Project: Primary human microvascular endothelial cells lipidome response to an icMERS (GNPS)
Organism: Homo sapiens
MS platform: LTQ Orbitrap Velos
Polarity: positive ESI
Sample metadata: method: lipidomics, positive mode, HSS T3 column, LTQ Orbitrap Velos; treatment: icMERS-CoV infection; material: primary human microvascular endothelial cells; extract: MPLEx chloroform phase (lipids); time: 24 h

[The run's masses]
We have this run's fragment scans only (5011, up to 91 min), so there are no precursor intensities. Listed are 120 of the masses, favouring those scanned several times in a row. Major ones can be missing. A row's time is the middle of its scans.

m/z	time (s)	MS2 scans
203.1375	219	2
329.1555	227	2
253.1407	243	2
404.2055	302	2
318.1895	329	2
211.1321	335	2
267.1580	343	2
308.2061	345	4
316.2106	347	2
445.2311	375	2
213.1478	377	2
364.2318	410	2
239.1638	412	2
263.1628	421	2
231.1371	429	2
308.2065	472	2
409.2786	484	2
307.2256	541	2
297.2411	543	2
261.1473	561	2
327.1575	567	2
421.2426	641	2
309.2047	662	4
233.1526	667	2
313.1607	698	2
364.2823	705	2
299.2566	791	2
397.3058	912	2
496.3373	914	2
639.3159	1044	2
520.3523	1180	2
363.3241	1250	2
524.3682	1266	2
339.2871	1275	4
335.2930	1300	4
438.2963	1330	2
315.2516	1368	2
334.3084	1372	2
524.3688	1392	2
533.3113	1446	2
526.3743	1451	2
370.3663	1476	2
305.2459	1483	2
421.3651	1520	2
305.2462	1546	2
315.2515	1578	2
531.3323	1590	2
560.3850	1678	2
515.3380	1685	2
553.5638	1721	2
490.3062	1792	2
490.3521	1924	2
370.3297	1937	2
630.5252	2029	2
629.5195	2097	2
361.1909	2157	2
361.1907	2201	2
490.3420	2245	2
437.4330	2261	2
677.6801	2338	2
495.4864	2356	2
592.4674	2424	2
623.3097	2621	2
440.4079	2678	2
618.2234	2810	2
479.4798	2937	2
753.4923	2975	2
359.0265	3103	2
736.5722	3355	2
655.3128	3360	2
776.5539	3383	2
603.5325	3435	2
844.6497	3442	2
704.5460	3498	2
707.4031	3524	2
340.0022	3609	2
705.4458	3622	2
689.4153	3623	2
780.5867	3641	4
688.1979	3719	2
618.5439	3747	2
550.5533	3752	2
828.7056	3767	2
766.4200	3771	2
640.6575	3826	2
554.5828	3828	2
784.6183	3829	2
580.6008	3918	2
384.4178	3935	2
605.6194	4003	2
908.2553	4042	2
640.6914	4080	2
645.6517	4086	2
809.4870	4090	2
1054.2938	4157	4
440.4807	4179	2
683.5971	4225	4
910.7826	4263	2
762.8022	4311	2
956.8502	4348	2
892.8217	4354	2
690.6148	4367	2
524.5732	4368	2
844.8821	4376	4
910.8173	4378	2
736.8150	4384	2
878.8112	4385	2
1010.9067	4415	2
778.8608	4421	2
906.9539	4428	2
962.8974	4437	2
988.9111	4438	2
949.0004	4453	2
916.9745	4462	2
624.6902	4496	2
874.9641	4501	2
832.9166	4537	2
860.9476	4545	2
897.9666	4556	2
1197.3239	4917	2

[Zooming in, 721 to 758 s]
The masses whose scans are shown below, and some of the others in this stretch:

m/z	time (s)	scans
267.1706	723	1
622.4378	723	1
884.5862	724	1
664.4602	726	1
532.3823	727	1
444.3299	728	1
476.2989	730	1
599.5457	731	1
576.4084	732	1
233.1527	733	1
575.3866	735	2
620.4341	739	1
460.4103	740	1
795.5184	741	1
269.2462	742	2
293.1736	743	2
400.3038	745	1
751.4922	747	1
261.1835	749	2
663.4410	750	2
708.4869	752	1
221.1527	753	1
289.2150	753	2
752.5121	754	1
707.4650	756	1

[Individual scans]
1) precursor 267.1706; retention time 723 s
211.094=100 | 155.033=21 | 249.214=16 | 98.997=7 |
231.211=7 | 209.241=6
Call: Ion formula probably C12H28O4P+. A better scan would help confirm this. Some main peaks are unassigned, so the spectrum may be mixed.

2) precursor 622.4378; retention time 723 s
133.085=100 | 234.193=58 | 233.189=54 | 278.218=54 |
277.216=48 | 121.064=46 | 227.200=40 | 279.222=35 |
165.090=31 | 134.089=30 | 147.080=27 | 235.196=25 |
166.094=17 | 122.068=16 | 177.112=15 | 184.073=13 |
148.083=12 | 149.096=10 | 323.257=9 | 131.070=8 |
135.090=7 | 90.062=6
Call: Ion formula probably C32H62NO10+. The selected precursor is its M+2 isotope peak.

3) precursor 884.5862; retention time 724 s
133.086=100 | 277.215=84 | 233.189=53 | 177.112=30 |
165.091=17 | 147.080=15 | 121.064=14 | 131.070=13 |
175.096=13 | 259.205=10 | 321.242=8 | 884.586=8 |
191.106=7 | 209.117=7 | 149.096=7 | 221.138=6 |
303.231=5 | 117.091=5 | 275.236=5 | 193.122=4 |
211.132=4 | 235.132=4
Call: Ion C44H86NO16+, likely [M+NH4]+ of C44H82O16; structure open.
Peak formulas, by exact mass:
- 117.091 C6H13O2+
- 121.064 C8H9O+
- 131.070 C6H11O3+
- 133.086 C6H13O3+
- 147.080 C10H11O+
- 149.096 C10H13O+
- 165.091 C10H13O2+
- 175.096 C8H15O4+
- 177.112 C8H17O4+
- 191.106 C12H15O2+
- 193.122 C12H17O2+
- 209.117 C12H17O3+
- 211.132 C12H19O3+
- 221.138 C10H21O5+
- 233.189 C16H25O+
- 259.205 C18H27O+
- 275.236 C19H31O+
- 277.215 C18H29O2+
- 303.231 C20H31O2+
- 321.242 C20H33O3+
- 884.586 precursor
Chance of each structure for C44H82O16 [M+NH4]+:
- CC(C)(C)CC(C)(C)c1ccc(OCCOCCOCCOCCOCCOCCOCCOCCOCCOCCOCCOCCOCCOCCOCCO)cc1 (0.36)
- CCCCCCCCc1ccc(OCCOCCOCCOCCOCCOCCOCCOCCOCCOCCOCCOCCOCCOCCOCCO)cc1 (0.12)
- none of these (0.52)

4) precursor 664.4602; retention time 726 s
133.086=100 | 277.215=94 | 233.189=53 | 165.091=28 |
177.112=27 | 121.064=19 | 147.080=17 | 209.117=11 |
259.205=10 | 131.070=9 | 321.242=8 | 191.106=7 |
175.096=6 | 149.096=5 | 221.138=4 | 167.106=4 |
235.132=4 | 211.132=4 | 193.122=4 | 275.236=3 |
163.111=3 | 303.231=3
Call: Ion C34H66NO11+, likely [M+NH4]+ of C34H62O11; structure open. Class: Benzene and substituted derivatives.
Peak formulas, by exact mass:
- 121.064 C8H9O+
- 131.070 C6H11O3+
- 133.086 C6H13O3+
- 147.080 C10H11O+
- 149.096 C10H13O+
- 165.091 C10H13O2+
- 167.106 C10H15O2+
- 175.096 C8H15O4+
- 177.112 C8H17O4+
- 191.106 C12H15O2+
- 209.117 C12H17O3+
- 221.138 C10H21O5+
- 233.189 C16H25O+
- 259.205 C18H27O+
- 277.215 C18H29O2+
- 321.242 C20H33O3+
Chance of each structure for C34H62O11 [M+NH4]+:
- Oxtoxynol-10, CC(C)(C)CC(C)(C)c1ccc(OCCOCCOCCOCCOCCOCCOCCOCCOCCOCCO)cc1 (0.47)
- CCCCCCCCc1ccc(OCCOCCOCCOCCOCCOCCOCCOCCOCCOCCO)cc1 (0.09)
- CCCCCC(C)(C)c1ccc(OCCOCCOCCOCCOCCOCCOCCOCCOCCOCCO)cc1 (0.03)
- none of these (0.41)

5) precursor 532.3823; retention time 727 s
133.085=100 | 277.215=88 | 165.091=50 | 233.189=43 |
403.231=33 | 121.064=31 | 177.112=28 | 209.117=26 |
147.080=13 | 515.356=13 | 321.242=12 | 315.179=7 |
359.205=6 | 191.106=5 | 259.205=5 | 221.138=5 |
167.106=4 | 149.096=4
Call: Likely CC(C)(C)CC(C)(C)c1ccc(OCCOCCOCCOCCOCCOCCOCCO)cc1 (C28H50O8, [M+NH4]+). Class: Benzene and substituted derivatives.
Peak formulas, by exact mass:
- 121.064 C8H9O+
- 147.080 C10H11O+
- 165.091 C10H13O2+
- 191.106 C12H15O2+
- 209.117 C12H17O3+
- 233.189 C16H25O+ (*CCOc1ccc(C(C)(C)CC(C)(C)C)cc1)
- 259.205 C18H27O+
- 277.215 C18H29O2+ (*CCOCCOc1ccc(C(C)(C)CC(C)(C)C)cc1)
- 315.179 C16H27O6+
- 359.205 C18H31O7+
- 403.231 C20H35O8+ (*c1ccc(OCCOCCOCCOCCOCCOCCOCCO)cc1)
- 515.356 C28H51O8+ loss of NH3
Chance of each structure for C28H50O8 [M+NH4]+:
- CC(C)(C)CC(C)(C)c1ccc(OCCOCCOCCOCCOCCOCCOCCO)cc1 (0.74)
- none of these (0.26)

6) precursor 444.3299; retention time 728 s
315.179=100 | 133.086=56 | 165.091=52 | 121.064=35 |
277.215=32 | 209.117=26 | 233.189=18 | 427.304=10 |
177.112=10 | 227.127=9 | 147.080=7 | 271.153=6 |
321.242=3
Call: Likely CC(C)(C)CC(C)(C)c1ccc(OCCOCCOCCOCCOCCO)cc1 (C24H42O6, [M+NH4]+). Class: Benzene and substituted derivatives.
Peak formulas, by exact mass:
- 121.064 C8H9O+
- 147.080 C10H11O+
- 165.091 C10H13O2+
- 209.117 C12H17O3+
- 227.127 C12H19O4+
- 233.189 C16H25O+ (*CCOc1ccc(C(C)(C)CC(C)(C)C)cc1)
- 271.153 C14H23O5+
- 315.179 C16H27O6+ (*c1ccc(OCCOCCOCCOCCOCCO)cc1)
- 427.304 C24H43O6+ loss of NH3
Chance of each structure for C24H42O6 [M+NH4]+:
- CC(C)(C)CC(C)(C)c1ccc(OCCOCCOCCOCCOCCO)cc1 (0.71)
- CCCCCC(C)(C)c1ccc(OCCOCCOCCOCCOCCO)cc1 (0.04)
- none of these (0.25)

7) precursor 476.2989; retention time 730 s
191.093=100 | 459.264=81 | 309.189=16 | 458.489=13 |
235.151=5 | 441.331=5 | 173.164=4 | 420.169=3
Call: The ion is C27H42NO6+. A better scan would help confirm this.

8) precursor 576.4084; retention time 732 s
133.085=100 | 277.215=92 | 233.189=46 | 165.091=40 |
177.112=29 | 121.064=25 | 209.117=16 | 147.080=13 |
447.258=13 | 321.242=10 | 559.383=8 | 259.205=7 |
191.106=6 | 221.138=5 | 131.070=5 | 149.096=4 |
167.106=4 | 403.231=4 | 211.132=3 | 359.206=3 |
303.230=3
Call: Tentatively Anapoe-X-114, CC(C)(C)CC(C)(C)c1ccc(OCCOCCOCCOCCOCCOCCOCCOCCO)cc1 (C30H54O9, [M+NH4]+). Class: Benzene and substituted derivatives.
Peak formulas, by exact mass:
- 121.064 C8H9O+
- 131.070 C6H11O3+
- 133.085 C6H13O3+
- 147.080 C10H11O+
- 149.096 C10H13O+
- 165.091 C10H13O2+
- 167.106 C10H15O2+
- 177.112 C8H17O4+
- 191.106 C12H15O2+
- 209.117 C12H17O3+
- 221.138 C10H21O5+
- 233.189 C16H25O+
- 259.205 C18H27O+
- 277.215 C18H29O2+
- 447.258 C22H39O9+
- 559.383 C30H55O9+ loss of NH3
Chance of each structure for C30H54O9 [M+NH4]+:
- Anapoe-X-114, CC(C)(C)CC(C)(C)c1ccc(OCCOCCOCCOCCOCCOCCOCCOCCO)cc1 (0.61)
- none of these (0.39)

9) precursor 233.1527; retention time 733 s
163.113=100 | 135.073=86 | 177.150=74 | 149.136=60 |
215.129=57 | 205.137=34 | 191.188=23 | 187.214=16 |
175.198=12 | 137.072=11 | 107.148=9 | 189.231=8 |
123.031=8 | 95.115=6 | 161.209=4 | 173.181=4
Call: Ion formula probably C15H21O2+. A better scan would help confirm this. Some main peaks are unassigned, so the spectrum may be mixed.

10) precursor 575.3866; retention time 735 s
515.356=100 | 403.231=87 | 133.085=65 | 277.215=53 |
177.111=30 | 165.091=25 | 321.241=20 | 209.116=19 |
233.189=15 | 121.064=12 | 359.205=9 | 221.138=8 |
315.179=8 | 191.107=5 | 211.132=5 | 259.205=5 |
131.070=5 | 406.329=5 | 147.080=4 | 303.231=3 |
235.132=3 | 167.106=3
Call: Low-mass fragments fit 165.091 C10H13O2+, 133.085 C6H13O3+, 121.064 C8H9O+. Possible markers: 133.085 (polyethylene glycol unit). Formula candidates: C29H55N2O9+ 0.18. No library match.

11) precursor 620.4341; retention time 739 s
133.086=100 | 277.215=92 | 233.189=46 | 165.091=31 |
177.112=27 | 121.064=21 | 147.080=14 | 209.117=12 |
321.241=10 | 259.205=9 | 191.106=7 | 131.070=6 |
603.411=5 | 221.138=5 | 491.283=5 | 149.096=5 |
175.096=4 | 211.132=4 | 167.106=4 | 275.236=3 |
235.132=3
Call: Ion C32H62NO10+, likely [M+NH4]+ of C32H58O10; structure open. Class: Benzene and substituted derivatives.
Peak formulas, by exact mass:
- 121.064 C8H9O+
- 131.070 C6H11O3+
- 133.086 C6H13O3+
- 147.080 C10H11O+
- 149.096 C10H13O+
- 165.091 C10H13O2+
- 175.096 C8H15O4+
- 177.112 C8H17O4+
- 191.106 C12H15O2+
- 209.117 C12H17O3+
- 211.132 C12H19O3+
- 221.138 C10H21O5+
- 233.189 C16H25O+
- 259.205 C18H27O+
- 277.215 C18H29O2+
- 321.241 C20H33O3+
- 491.283 C24H43O10+
Chance of each structure for C32H58O10 [M+NH4]+:
- Igepal CA, CC(C)(C)CC(C)(C)c1ccc(OCCOCCOCCOCCOCCOCCOCCOCCOCCO)cc1 (0.44)
- CCCCCCCCc1ccc(OCCOCCOCCOCCOCCOCCOCCOCCOCCO)cc1 (0.14)
- none of these (0.42)

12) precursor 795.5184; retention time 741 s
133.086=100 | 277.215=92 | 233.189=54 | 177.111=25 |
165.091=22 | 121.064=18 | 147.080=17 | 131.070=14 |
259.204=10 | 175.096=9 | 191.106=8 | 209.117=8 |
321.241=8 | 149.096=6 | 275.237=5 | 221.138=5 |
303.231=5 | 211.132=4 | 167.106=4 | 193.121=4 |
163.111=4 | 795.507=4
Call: Low-mass fragments fit 165.091 C10H13O2+, 149.096 C10H13O+, 133.086 C6H13O3+, 131.070 C6H11O3+, 121.064 C8H9O+. Possible markers: 133.086 (polyethylene glycol unit). No confident formula. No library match.

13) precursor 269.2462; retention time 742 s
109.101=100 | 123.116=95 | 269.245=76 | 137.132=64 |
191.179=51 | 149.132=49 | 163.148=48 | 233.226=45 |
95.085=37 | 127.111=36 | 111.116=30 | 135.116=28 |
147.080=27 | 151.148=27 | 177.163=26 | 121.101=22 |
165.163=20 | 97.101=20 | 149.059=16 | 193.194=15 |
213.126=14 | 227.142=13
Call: The ion is C17H33O2+.
Peak formulas, by exact mass:
- 95.085 C7H11+
- 97.101 C7H13+
- 109.101 C8H13+
- 111.116 C8H15+
- 121.101 C9H13+
- 123.116 C9H15+
- 127.111 C8H15O+
- 135.116 C10H15+
- 137.132 C10H17+
- 151.148 C11H19+
- 165.163 C12H21+
- 191.179 C14H23+
- 193.194 C14H25+ loss of C3H8O2
- 233.226 C17H29+ loss of 2 H2O
- 269.245 precursor

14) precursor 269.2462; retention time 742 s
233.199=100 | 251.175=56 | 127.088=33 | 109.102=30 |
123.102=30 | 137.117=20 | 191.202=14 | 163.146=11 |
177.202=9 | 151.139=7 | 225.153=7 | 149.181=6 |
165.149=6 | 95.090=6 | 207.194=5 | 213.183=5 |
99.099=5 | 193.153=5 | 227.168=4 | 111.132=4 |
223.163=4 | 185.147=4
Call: The ion is C17H33O2+. A better scan would help confirm this. Some main peaks are unassigned, so the spectrum may be mixed.

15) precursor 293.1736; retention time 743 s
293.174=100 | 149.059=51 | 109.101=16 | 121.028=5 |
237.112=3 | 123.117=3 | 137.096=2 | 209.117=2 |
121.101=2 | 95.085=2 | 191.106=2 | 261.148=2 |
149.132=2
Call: The ion is C17H25O4+.
Peak formulas, by exact mass:
- 109.101 C8H13+
- 121.028 C7H5O2+
- 123.117 C9H15+
- 137.096 C9H13O+
- 149.059 C9H9O2+
- 237.112 C13H17O4+ loss of C4H8
- 293.174 precursor

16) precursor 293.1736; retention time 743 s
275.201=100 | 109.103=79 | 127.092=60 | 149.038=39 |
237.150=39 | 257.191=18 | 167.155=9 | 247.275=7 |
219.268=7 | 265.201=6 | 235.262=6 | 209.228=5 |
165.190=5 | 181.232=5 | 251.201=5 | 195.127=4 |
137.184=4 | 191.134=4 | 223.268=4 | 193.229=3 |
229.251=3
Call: The ion is C17H25O4+. A better scan would help confirm this. Some main peaks are unassigned, so the spectrum may be mixed.

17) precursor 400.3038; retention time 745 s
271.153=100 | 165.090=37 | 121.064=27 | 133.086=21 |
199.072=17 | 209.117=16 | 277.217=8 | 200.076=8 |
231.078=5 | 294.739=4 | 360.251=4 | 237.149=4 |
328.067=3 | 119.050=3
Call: Likely Triton X-45(n=4), CC(C)(C)CC(C)(C)c1ccc(OCCOCCOCCOCCO)cc1 (C22H38O5, [M+NH4]+).
Peak formulas, by exact mass:
- 121.064 C8H9O+
- 165.090 C10H13O2+
- 209.117 C12H17O3+
- 271.153 C14H23O5+ (*c1ccc(OCCOCCOCCOCCO)cc1)
Chance of each structure for C22H38O5 [M+NH4]+:
- Triton X-45(n=4), CC(C)(C)CC(C)(C)c1ccc(OCCOCCOCCOCCO)cc1 (0.72)
- CCCCCC(C)(C)c1ccc(OCCOCCOCCOCCO)cc1 (0.04)
- none of these (0.24)

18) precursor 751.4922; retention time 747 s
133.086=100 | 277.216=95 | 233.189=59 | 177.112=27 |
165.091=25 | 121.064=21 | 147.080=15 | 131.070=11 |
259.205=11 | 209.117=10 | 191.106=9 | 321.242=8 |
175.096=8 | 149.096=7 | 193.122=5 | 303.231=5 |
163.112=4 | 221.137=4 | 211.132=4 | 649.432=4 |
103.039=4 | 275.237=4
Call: Low-mass fragments fit 165.091 C10H13O2+, 149.096 C10H13O+, 133.086 C6H13O3+, 131.070 C6H11O3+, 121.064 C8H9O+. Possible markers: 133.086 (polyethylene glycol unit). Formula candidates: C37H71N2O13+ 0.23. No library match.

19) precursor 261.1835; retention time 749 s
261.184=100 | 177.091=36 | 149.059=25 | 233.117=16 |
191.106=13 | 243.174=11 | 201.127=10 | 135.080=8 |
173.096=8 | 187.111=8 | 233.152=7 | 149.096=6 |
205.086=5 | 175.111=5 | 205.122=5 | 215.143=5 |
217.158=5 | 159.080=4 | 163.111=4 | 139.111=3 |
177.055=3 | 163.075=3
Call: Ion C17H25O2+, likely [M+H]+ of C17H24O2; structure open.
Peak formulas, by exact mass:
- 135.080 C9H11O+
- 139.111 C9H15O+
- 149.059 C9H9O2+
- 149.096 C10H13O+
- 159.080 C11H11O+
- 163.075 C10H11O2+ loss of C7H14
- 163.111 C11H15O+ loss of C6H10O
- 173.096 C12H13O+ loss of C5H12O
- 175.111 C12H15O+ loss of C5H10O
- 177.091 C11H13O2+ loss of C6H12
- 187.111 C13H15O+ loss of C4H10O
- 191.106 C12H15O2+ loss of C5H10
- 201.127 C14H17O+ loss of C3H8O
- 205.122 C13H17O2+ loss of C4H8
- 215.143 C15H19O+ loss of C2H6O
- 217.158 C15H21O+ loss of C2H4O
- 243.174 C17H23O+ loss of H2O
- 261.184 precursor

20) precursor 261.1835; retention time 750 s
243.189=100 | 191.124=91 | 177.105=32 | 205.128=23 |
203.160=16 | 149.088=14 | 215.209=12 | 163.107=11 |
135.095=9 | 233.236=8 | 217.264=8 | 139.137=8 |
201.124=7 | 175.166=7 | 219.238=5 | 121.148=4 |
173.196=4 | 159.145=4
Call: The ion is C17H25O2+. A better scan would help confirm this. Some main peaks are unassigned, so the spectrum may be mixed.

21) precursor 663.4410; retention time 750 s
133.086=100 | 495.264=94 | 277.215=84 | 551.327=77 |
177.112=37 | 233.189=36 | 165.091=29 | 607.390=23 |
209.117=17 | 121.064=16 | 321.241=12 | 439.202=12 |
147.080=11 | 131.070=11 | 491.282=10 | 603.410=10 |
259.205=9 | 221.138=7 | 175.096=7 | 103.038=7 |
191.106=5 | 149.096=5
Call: Low-mass fragments fit 165.091 C10H13O2+, 133.086 C6H13O3+, 131.070 C6H11O3+, 121.064 C8H9O+, 103.038 C4H7O3+. Possible markers: 133.086 (polyethylene glycol unit). No confident formula. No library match.

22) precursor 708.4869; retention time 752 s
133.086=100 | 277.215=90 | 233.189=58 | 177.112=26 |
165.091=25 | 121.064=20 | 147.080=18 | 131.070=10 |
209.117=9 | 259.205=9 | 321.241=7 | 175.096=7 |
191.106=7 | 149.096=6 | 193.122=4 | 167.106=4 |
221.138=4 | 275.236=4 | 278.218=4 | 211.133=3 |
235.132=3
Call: Ion C36H70NO12+, likely [M+NH4]+ of C36H66O12; structure open.
Peak formulas, by exact mass:
- 121.064 C8H9O+
- 131.070 C6H11O3+
- 133.086 C6H13O3+
- 147.080 C10H11O+
- 149.096 C10H13O+
- 165.091 C10H13O2+
- 175.096 C8H15O4+
- 177.112 C8H17O4+
- 191.106 C12H15O2+
- 193.122 C12H17O2+
- 209.117 C12H17O3+
- 233.189 C16H25O+
- 259.205 C18H27O+
- 277.215 C18H29O2+
- 321.241 C20H33O3+
Chance of each structure for C36H66O12 [M+NH4]+:
- Octoxynol-11, CC(C)(C)CC(C)(C)c1ccc(OCCOCCOCCOCCOCCOCCOCCOCCOCCOCCOCCO)cc1 (0.44)
- CCCCCCCCc1ccc(OCCOCCOCCOCCOCCOCCOCCOCCOCCOCCOCCO)cc1 (0.20)
- none of these (0.36)

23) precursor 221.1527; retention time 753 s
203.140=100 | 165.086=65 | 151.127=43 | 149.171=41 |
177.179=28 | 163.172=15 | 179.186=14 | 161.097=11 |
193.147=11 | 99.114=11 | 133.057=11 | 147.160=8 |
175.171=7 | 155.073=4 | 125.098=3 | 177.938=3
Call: The ion is C14H21O2+. A better scan would help confirm this. Some main peaks are unassigned, so the spectrum may be mixed.

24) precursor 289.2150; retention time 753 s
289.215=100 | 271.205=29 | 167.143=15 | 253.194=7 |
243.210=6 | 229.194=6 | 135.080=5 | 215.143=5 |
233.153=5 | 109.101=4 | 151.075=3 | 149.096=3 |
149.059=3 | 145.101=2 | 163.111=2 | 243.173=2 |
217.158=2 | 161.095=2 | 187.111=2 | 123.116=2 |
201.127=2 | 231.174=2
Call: The ion is C19H29O2+.
Peak formulas, by exact mass:
- 109.101 C8H13+
- 123.116 C9H15+
- 135.080 C9H11O+
- 145.101 C11H13+
- 149.059 C9H9O2+
- 149.096 C10H13O+
- 151.075 C9H11O2+
- 161.095 C11H13O+
- 163.111 C11H15O+
- 167.143 C11H19O+
- 187.111 C13H15O+
- 201.127 C14H17O+ loss of C5H12O
- 215.143 C15H19O+ loss of C4H10O
- 217.158 C15H21O+ loss of C4H8O
- 229.194 C17H25+ loss of C2H4O2
- 231.174 C16H23O+ loss of C3H6O
- 233.153 C15H21O2+ loss of C4H8
- 243.173 C17H23O+ loss of C2H6O
- 243.210 C18H27+ loss of CH2O2
- 253.194 C19H25+ loss of 2 H2O
- 271.205 C19H27O+ loss of H2O
- 289.215 precursor

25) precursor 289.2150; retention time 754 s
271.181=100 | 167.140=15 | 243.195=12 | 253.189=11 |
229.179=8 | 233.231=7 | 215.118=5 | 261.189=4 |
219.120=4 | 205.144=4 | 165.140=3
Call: The ion is C19H29O2+. A better scan would help confirm this. Some main peaks are unassigned, so the spectrum may be mixed.

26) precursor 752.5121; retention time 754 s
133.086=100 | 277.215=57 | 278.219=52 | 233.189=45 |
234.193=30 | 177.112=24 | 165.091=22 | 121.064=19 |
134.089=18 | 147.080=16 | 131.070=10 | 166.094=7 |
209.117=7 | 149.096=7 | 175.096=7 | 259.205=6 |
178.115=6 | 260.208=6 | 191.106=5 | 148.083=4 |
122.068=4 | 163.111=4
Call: [M+NH4]+ of C38H70O13; a weak lead is CC(C)(C)CC(C)(C)c1ccc(OCCOCCOCCOCCOCCOCCOCCOCCOCCOCCOCCOCCO)cc1 or something close to it.
Peak formulas, by exact mass:
- 121.064 C8H9O+
- 131.070 C6H11O3+
- 133.086 C6H13O3+
- 147.080 C10H11O+
- 149.096 C10H13O+
- 165.091 C10H13O2+
- 175.096 C8H15O4+
- 177.112 C8H17O4+
- 191.106 C12H15O2+
- 209.117 C12H17O3+
- 233.189 C16H25O+
- 259.205 C18H27O+
- 277.215 C18H29O2+
Chance of each structure for C38H70O13 [M+NH4]+:
- CC(C)(C)CC(C)(C)c1ccc(OCCOCCOCCOCCOCCOCCOCCOCCOCCOCCOCCOCCO)cc1 (0.29)
- CCCCCCCCc1ccc(OCCOCCOCCOCCOCCOCCOCCOCCOCCOCCOCCOCCO)cc1 (0.12)
- none of these (0.59)

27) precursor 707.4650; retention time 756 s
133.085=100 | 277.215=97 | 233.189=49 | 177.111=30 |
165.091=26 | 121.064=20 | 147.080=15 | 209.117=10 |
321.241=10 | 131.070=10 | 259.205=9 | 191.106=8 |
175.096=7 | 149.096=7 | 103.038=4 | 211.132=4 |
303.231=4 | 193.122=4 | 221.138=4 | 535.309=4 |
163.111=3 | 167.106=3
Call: Low-mass fragments fit 149.096 C10H13O+, 133.085 C6H13O3+, 131.070 C6H11O3+, 121.064 C8H9O+. Possible markers: 133.085 (polyethylene glycol unit). Formula candidates: C35H67N2O12+ 0.34; C47H63O5+ 0.26. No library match.

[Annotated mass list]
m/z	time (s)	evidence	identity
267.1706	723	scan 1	tentatively C12H28O4P+ (the spectrum may be mixed)
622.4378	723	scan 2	perhaps an isotope peak of C32H62NO10+
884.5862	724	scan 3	probably C44H82O16 [M+NH4]+
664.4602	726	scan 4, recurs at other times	probably C34H62O11 [M+NH4]+ (perhaps background, or a peak's tail)
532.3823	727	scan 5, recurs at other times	likely CC(C)(C)CC(C)(C)c1ccc(OCCOCCOCCOCCOCCOCCOCCO)cc1, C28H50O8 [M+NH4]+, usually a lab contaminant (perhaps background, or a peak's tail)
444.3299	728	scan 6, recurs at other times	likely CC(C)(C)CC(C)(C)c1ccc(OCCOCCOCCOCCOCCO)cc1, C24H42O6 [M+NH4]+, usually a lab contaminant (perhaps background, or a peak's tail)
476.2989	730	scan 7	probably C27H42NO6+
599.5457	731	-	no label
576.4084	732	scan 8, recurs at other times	tentatively Anapoe-X-114, C30H54O9 [M+NH4]+, usually a lab contaminant (perhaps background, or a peak's tail)
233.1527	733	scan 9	tentatively C15H21O2+ (the spectrum may be mixed)
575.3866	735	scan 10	no label
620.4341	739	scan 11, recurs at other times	probably C32H58O10 [M+NH4]+ (perhaps background, or a peak's tail)
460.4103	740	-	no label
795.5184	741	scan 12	no label
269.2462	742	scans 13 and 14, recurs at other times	C17H33O2+ (perhaps background, or a peak's tail)
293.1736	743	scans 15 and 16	C17H25O4+
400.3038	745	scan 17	likely Triton X-45(n=4), C22H38O5 [M+NH4]+, usually a lab contaminant
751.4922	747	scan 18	no label
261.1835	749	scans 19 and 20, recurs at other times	probably C17H24O2 [M+H]+ (perhaps background, or a peak's tail)
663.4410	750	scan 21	no label
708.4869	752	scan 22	probably C36H66O12 [M+NH4]+
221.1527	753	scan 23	probably C14H21O2+ (the spectrum may be mixed)
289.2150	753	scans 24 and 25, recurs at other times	C19H29O2+ (perhaps background, or a peak's tail)
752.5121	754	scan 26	tentatively CC(C)(C)CC(C)(C)c1ccc(OCCOCCOCCOCCOCCOCCOCCOCCOCCOCCOCCOCCO)cc1 or an isomer, C38H70O13 [M+NH4]+, usually a lab contaminant
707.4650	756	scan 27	no label